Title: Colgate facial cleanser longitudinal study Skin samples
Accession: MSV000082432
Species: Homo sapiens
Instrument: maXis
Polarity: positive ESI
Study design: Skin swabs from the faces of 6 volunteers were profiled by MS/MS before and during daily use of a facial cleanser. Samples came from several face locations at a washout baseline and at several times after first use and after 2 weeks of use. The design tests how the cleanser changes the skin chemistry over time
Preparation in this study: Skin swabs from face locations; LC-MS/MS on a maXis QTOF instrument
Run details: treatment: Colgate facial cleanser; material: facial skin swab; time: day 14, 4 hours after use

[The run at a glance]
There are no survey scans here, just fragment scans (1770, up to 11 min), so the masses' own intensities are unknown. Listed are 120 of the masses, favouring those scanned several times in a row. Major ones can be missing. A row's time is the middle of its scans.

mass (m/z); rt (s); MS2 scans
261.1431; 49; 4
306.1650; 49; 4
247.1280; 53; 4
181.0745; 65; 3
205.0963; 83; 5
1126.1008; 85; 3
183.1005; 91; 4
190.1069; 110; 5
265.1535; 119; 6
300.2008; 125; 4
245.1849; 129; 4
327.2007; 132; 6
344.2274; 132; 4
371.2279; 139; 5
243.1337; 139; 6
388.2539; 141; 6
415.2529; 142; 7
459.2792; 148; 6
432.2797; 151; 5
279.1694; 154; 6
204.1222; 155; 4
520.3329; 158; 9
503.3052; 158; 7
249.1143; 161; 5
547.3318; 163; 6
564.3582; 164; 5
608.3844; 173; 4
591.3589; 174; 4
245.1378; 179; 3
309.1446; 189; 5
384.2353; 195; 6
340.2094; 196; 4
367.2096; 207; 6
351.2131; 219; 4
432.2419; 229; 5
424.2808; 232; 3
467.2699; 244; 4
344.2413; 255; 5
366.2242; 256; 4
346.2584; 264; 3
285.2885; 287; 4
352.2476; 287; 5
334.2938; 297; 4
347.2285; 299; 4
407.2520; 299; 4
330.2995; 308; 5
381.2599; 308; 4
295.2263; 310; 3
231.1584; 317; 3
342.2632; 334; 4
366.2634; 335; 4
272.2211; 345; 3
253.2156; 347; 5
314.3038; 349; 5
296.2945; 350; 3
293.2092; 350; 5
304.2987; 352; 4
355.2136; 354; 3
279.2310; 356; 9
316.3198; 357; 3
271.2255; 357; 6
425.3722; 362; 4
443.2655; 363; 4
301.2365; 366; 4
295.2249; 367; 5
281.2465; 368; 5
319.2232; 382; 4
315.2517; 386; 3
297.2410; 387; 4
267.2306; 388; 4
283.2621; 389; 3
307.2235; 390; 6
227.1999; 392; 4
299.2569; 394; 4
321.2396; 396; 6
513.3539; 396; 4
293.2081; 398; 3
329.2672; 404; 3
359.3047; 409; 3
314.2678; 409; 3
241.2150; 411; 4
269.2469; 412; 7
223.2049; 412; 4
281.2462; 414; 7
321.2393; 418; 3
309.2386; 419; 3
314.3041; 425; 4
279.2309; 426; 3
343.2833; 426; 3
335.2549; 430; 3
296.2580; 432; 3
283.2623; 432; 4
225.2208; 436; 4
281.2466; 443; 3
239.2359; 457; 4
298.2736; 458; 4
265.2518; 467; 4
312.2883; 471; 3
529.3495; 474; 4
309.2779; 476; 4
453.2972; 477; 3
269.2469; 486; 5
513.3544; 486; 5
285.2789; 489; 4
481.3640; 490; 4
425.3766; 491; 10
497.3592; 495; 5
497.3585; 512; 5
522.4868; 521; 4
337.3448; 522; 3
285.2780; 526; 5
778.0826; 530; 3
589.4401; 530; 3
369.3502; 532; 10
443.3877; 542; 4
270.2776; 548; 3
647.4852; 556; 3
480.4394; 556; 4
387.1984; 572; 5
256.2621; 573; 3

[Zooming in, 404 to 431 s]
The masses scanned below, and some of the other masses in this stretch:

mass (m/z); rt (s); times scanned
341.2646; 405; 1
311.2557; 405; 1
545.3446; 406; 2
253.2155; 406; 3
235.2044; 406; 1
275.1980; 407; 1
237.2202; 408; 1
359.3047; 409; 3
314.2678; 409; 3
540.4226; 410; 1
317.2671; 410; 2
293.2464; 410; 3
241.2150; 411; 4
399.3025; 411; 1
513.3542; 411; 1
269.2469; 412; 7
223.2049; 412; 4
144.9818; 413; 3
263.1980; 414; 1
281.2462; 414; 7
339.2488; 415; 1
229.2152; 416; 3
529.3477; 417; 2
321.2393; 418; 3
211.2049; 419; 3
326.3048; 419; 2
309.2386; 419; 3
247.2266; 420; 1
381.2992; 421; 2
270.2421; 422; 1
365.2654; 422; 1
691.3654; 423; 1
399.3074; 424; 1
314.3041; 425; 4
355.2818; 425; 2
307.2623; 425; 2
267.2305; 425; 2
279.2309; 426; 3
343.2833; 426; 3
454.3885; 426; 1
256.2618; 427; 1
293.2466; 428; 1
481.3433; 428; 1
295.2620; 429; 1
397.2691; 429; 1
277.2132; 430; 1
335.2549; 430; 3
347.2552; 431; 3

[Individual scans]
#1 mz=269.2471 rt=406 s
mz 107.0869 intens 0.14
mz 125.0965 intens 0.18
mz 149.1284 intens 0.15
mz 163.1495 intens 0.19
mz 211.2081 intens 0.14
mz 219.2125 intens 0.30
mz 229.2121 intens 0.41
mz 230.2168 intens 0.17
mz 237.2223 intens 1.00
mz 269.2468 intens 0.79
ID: Ion C17H33O2+, likely [M+H]+ of C17H32O2; structure open.

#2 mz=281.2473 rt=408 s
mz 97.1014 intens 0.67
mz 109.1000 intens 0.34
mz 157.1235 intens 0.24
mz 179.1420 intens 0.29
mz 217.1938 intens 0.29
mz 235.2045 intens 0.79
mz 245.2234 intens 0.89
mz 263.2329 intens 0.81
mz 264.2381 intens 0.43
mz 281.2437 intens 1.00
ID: Mass differences fit C2H6O to 235.2045. Low-mass fragments fit 97.1014 C7H13+.

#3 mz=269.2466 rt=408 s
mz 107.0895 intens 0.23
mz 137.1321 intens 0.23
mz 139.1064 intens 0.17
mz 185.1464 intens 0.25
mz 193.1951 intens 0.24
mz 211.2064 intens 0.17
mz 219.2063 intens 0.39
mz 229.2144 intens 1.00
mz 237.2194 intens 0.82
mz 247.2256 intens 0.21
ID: Mass differences fit CH4O to 237.2194. Low-mass fragments fit 137.1321 C10H17+.

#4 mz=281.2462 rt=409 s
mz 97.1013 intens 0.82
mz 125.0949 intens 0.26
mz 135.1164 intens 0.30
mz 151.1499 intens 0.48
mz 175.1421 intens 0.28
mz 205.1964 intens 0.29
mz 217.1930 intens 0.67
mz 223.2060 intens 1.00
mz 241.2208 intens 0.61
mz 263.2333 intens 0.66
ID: Composition C18H33O2+; not identified further.

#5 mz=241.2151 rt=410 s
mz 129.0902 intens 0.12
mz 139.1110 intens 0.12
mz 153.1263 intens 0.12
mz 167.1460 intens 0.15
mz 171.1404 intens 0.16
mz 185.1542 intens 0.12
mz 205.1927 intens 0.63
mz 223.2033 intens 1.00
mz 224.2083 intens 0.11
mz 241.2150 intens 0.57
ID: Composition C15H29O2+; not identified further. A better scan would help confirm this.

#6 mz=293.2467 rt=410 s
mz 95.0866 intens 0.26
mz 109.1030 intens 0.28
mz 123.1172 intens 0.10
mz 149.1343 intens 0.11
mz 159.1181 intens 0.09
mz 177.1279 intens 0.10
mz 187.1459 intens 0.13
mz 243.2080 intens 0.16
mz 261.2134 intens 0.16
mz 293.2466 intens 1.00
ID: Composition C19H33O2+; not identified further.

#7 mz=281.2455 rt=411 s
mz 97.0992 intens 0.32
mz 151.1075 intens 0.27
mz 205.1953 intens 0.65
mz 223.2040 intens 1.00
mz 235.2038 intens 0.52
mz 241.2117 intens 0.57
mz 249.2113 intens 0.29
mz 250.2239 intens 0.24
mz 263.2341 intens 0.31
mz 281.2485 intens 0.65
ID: Tentative composition C18H33O2+.

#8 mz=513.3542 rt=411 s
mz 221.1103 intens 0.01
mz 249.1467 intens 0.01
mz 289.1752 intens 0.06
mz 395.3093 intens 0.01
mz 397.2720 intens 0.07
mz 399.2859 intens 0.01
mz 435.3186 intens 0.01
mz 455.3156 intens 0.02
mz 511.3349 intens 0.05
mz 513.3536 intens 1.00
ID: Tentative composition C30H50NaO5+. (p = 0.60).
Peak formulas, by exact mass:
- 513.3536 precursor
- 397.2720 C24H38NaO3+ (loss of C6H12O2)
- 395.3093 C22H44NaO4+ (loss of C8H6O)
- 289.1752 C16H26NaO3+

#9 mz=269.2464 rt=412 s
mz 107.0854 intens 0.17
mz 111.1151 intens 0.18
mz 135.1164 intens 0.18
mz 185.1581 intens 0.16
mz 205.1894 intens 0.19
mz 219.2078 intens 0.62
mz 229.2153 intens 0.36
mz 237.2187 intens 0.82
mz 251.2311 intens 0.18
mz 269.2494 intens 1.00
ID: Composition C17H33O2+; not identified further. A better scan would help confirm this. Some main peaks are unassigned, so the spectrum may be mixed.

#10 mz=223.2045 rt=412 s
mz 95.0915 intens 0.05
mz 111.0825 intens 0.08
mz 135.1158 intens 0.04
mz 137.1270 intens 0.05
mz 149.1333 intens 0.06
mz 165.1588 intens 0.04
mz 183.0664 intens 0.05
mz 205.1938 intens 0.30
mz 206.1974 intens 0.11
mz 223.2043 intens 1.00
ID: Ion C15H27O+, likely [M+H]+ of C15H26O; structure open.

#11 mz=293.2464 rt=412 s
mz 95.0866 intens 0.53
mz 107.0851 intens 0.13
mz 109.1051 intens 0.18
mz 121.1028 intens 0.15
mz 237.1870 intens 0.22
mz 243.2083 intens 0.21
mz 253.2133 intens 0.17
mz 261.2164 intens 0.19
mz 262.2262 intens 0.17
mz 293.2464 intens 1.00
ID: Ion C19H33O2+, likely [M+H]+ of C19H32O2; structure open.

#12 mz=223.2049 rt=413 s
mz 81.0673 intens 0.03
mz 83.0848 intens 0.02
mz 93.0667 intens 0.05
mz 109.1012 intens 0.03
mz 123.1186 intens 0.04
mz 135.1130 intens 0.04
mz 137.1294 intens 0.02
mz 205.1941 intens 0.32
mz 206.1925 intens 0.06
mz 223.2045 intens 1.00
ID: Ion C15H27O+, likely [M+H]+ of C15H26O; structure open. (p = 0.79).
Peak formulas, by exact mass:
- 223.2045 precursor
- 205.1941 C15H25+ (loss of H2O)
- 109.1012 C8H13+ (loss of C7H14O)
- 83.0848 C6H11+ (loss of C9H16O)

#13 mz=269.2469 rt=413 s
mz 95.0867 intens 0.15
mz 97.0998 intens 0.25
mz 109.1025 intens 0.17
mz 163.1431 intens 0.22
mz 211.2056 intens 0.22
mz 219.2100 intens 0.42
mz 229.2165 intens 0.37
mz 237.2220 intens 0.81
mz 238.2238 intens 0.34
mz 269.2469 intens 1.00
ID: Composition C17H33O2+; not identified further. (p = 1.00). Likely class: Fatty Acyls.
Peak formulas, by exact mass:
- 269.2469 precursor
- 237.2220 C16H29O+ (loss of CH4O)
- 229.2165 C14H29O2+ (loss of C3H4)
- 219.2100 C16H27+
- 211.2056 C14H27O+ (loss of C3H6O)
- 97.0998 C7H13+ (loss of C10H20O2)
- 95.0867 C7H11+ (loss of C10H22O2)

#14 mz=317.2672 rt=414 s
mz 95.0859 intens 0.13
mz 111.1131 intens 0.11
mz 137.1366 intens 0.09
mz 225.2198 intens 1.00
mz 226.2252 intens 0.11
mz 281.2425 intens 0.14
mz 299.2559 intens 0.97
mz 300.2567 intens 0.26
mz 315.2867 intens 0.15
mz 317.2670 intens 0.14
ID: Tentatively the lipid MG 15:0 (C18H36O4, [M+H]+). A better scan would help confirm this. (p = 0.54).
Peak formulas, by exact mass:
- 317.2670 precursor
- 299.2559 C18H35O3+ (loss of H2O)
- 225.2198 C15H29O+ (loss of C3H8O3)
- 95.0859 C7H11+

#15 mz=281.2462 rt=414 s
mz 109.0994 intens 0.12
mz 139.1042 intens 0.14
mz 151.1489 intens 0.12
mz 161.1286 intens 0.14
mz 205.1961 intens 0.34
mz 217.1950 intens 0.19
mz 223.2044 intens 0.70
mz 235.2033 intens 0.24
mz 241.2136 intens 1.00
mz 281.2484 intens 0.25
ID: Composition C18H33O2+; not identified further.

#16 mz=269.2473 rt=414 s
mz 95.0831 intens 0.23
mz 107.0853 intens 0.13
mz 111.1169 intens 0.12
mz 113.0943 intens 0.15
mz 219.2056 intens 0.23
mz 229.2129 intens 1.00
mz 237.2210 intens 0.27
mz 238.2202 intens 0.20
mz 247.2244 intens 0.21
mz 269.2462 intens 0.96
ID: Composition C17H33O2+; not identified further. A better scan would help confirm this. Some main peaks are unassigned, so the spectrum may be mixed.

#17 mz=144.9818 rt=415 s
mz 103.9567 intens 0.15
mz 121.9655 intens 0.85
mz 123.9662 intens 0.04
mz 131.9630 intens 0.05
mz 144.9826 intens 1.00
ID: Reads as inorganic or metal-containing ion. (p = 0.80)

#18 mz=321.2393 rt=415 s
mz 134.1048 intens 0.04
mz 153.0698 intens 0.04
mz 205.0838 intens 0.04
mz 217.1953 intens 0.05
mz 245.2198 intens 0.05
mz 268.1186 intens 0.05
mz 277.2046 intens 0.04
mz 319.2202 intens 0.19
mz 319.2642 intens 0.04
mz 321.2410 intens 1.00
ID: Tentative composition C20H33O3+. A better scan would help confirm this.

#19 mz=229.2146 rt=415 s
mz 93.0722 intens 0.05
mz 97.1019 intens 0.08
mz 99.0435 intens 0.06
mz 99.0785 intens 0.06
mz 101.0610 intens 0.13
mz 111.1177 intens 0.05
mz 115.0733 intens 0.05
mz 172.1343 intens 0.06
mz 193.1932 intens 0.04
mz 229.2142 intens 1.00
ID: Composition C14H29O2+; not identified further. A better scan would help confirm this.

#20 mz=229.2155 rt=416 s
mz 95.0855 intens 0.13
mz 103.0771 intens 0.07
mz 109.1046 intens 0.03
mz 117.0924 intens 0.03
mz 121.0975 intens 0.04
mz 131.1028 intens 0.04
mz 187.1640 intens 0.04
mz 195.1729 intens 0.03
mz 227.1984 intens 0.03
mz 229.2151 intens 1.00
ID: Ion C14H29O2+, likely [M+H]+ of C14H28O2; structure open.

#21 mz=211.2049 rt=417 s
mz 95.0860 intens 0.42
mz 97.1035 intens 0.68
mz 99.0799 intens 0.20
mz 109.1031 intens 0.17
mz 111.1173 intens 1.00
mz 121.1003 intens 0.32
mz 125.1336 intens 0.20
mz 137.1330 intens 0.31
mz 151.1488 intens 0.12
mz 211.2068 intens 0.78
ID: Ion C14H27O+, likely [M+H]+ of C14H26O; structure open. (p = 0.78).
Possible structures for C14H26O [M+H]+ (probability):
- Sandalore, CC1=CCC(CCC(C)C(C)O)C1(C)C (19%)
- 3-methyl-4-(2,2,6-trimethylcyclohexyl)butan-2-one, CC(=O)C(C)CC1C(C)CCCC1(C)C (11%)
- 3-methyl-6-(1-methyl-ethyl)-3,9-decadien-1-ol, C=CCCC(CC=C(C)CCO)C(C)C (6%)
- something else (64%)
Peak formulas, by exact mass:
- 211.2068 precursor
- 151.1488 C11H19+ (loss of C3H8O)
- 137.1330 C10H17+ (loss of C4H10O)
- 125.1336 C9H17+ (loss of C5H10O)
- 111.1173 C8H15+ (loss of C6H12O)
- 99.0799 C6H11O+ (loss of C8H16)
- 95.0860 C7H11+ (loss of C7H16O)

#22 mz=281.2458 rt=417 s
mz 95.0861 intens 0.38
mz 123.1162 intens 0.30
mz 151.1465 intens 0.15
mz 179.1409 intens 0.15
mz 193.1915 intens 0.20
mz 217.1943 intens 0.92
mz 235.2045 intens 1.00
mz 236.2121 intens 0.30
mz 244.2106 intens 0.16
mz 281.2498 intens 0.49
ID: Tentative composition C18H33O2+. (p = 0.88).
Peak formulas, by exact mass:
- 281.2498 precursor
- 235.2045 C16H27O+ (loss of C2H6O)
- 217.1943 C16H25+
- 123.1162 C9H15+ (loss of C9H18O2)
- 95.0861 C7H11+ (loss of C11H22O2)

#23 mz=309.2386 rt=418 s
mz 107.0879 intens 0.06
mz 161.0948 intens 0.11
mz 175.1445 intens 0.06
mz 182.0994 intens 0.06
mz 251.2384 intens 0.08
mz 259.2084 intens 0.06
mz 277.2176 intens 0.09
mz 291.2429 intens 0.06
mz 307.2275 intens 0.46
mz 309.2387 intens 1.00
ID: No annotation.

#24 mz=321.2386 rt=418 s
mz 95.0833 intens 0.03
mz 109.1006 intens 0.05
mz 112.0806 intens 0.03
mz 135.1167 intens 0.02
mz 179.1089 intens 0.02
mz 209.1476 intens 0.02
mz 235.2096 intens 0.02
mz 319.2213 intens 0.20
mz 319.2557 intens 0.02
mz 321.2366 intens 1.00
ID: Composition C18H34NaO3+; not identified further. This ion alone may not settle the call.

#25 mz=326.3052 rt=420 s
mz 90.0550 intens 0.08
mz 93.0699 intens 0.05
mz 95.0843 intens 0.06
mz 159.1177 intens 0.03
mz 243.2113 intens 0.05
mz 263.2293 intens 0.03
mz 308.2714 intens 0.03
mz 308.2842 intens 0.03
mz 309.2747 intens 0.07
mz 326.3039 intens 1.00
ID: Composition C20H40NO2+; not identified further.

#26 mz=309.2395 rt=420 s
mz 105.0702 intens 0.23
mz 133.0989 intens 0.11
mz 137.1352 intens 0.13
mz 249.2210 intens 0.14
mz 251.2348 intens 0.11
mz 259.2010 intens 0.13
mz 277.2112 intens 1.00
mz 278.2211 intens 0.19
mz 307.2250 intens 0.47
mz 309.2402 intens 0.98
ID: Tentative composition C19H33O3+. A better scan would help confirm this.

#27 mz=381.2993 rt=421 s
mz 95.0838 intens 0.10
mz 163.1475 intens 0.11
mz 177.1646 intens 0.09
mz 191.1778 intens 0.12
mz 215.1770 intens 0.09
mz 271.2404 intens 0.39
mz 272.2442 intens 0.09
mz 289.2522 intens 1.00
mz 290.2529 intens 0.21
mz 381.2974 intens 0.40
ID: Tentatively the lipid MG 20:3 (C23H40O4, [M+H]+). (p = 0.65).
Peak formulas, by exact mass:
- 381.2974 precursor
- 289.2522 C20H33O+ (loss of C3H8O3)
- 271.2404 C20H31+
- 191.1778 C14H23+ (loss of C9H18O4)
- 177.1646 C13H21+
- 163.1475 C12H19+

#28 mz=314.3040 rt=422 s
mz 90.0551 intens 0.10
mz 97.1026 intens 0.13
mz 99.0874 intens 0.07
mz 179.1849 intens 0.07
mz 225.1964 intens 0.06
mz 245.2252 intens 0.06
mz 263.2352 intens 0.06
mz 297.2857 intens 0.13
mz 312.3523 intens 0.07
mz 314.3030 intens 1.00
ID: Tentative composition C19H40NO2+.

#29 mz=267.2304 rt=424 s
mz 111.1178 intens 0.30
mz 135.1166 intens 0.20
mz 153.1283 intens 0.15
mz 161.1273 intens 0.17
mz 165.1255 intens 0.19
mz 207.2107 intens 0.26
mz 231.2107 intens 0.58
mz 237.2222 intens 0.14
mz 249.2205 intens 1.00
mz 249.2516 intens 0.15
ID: Composition C17H31O2+; not identified further. (p = 0.96).
Peak formulas, by exact mass:
- 249.2205 C17H29O+ (loss of H2O)
- 237.2222 C16H29O+ (loss of CH2O)
- 231.2107 C17H27+ (loss of 2 H2O)
- 207.2107 C15H27+ (loss of C2H4O2)
- 153.1283 C10H17O+ (loss of C7H14O)
- 135.1166 C10H15+ (loss of C7H16O2)
- 111.1178 C8H15+ (loss of C9H16O2)

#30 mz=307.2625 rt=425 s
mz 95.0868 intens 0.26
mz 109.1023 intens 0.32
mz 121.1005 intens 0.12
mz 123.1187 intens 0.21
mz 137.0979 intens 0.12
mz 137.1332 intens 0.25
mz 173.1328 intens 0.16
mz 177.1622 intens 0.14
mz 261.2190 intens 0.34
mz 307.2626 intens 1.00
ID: Composition C20H35O2+; not identified further. A better scan would help confirm this.

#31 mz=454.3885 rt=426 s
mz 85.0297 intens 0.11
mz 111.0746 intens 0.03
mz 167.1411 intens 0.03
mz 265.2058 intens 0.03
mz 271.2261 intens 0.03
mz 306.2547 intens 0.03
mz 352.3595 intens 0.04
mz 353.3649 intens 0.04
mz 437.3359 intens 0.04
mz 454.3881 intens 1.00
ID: Tentative composition C27H52NO4+. A better scan would help confirm this.

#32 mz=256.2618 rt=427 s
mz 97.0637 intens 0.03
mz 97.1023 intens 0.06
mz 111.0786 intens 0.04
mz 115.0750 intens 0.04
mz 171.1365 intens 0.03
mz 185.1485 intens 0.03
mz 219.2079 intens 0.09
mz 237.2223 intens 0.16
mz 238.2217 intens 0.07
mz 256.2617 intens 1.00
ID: Tentative composition C16H34NO+. A better scan would help confirm this.

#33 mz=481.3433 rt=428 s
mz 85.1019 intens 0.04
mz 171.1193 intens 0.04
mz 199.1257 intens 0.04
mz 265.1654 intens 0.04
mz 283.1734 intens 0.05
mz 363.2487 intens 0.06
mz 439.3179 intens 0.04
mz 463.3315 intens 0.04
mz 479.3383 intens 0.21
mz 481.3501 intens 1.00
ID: Mass differences fit H2O to 463.3315. Low-mass fragments fit 85.1019 C6H13+.

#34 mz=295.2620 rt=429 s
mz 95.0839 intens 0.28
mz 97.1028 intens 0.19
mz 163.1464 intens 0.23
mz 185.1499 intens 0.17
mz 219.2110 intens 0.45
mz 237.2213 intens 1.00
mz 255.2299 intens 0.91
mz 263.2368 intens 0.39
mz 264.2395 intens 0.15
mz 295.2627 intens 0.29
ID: Composition C19H35O2+; not identified further. (p = 1.00).
Peak formulas, by exact mass:
- 295.2627 precursor
- 263.2368 C18H31O+ (loss of CH4O)
- 255.2299 C16H31O2+ (loss of C3H4)
- 237.2213 C16H29O+ (loss of C3H6O)
- 219.2110 C16H27+ (loss of C3H8O2)

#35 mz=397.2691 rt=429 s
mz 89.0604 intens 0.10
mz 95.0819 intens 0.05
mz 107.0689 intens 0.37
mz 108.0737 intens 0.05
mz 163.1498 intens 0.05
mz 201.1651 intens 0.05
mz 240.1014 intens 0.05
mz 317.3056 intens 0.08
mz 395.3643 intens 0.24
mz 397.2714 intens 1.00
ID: Low-mass fragments fit 107.0689 C4H11O3+, 89.0604 C4H9O2+. Possible markers: 89.0604 (polyethylene glycol unit).

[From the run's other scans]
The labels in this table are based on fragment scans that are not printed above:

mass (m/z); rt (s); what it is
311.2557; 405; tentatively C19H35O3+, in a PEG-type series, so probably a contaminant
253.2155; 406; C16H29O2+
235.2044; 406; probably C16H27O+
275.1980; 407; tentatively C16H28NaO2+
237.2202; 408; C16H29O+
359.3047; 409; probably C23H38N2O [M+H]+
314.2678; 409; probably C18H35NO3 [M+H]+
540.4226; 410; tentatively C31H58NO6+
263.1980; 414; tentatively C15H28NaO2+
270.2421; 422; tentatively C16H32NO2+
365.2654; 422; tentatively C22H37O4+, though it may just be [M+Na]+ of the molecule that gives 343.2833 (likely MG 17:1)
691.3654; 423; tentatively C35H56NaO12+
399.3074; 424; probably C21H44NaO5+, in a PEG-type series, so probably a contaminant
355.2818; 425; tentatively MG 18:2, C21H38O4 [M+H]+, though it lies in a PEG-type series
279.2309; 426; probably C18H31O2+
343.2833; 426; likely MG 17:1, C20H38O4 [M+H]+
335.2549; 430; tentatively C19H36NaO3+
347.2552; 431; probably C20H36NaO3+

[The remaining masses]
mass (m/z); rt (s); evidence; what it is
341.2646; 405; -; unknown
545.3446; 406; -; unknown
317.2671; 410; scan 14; tentatively MG 15:0, C18H36O4 [M+H]+
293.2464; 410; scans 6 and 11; probably C19H32O2 [M+H]+
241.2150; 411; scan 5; probably C15H29O2+
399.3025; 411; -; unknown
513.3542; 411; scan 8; tentatively C30H50NaO5+
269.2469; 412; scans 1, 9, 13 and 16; probably C17H32O2 [M+H]+
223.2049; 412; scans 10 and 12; probably C15H26O [M+H]+, in a PEG-type series, so probably a contaminant
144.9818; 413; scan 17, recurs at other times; probably an inorganic or metal-containing ion (perhaps background, or a peak's tail)
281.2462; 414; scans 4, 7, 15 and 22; probably C18H33O2+
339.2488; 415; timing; probably [M+Na]+ of the molecule that gives 317.2671 (tentatively MG 15:0)
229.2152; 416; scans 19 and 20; probably C14H28O2 [M+H]+
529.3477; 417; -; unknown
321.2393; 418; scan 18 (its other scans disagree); tentatively C20H33O3+
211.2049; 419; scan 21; probably C14H26O [M+H]+
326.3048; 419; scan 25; probably C20H40NO2+
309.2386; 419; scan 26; tentatively C19H33O3+
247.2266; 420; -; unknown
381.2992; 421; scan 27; tentatively MG 20:3, C23H40O4 [M+H]+
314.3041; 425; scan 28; tentatively C19H40NO2+
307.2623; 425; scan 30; probably C20H35O2+
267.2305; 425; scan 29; C17H31O2+, in a PEG-type series, so probably a contaminant
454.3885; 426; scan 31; tentatively C27H52NO4+
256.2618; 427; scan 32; tentatively C16H34NO+
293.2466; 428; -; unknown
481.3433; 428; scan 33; unknown
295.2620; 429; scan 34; C19H35O2+
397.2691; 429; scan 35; unknown
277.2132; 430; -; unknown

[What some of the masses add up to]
- At 410 s, 2 masses probably come from one molecule, tentatively MG 15:0 (C18H36O4): 317.2671 [M+H]+ and 339.2488 [M+Na]+.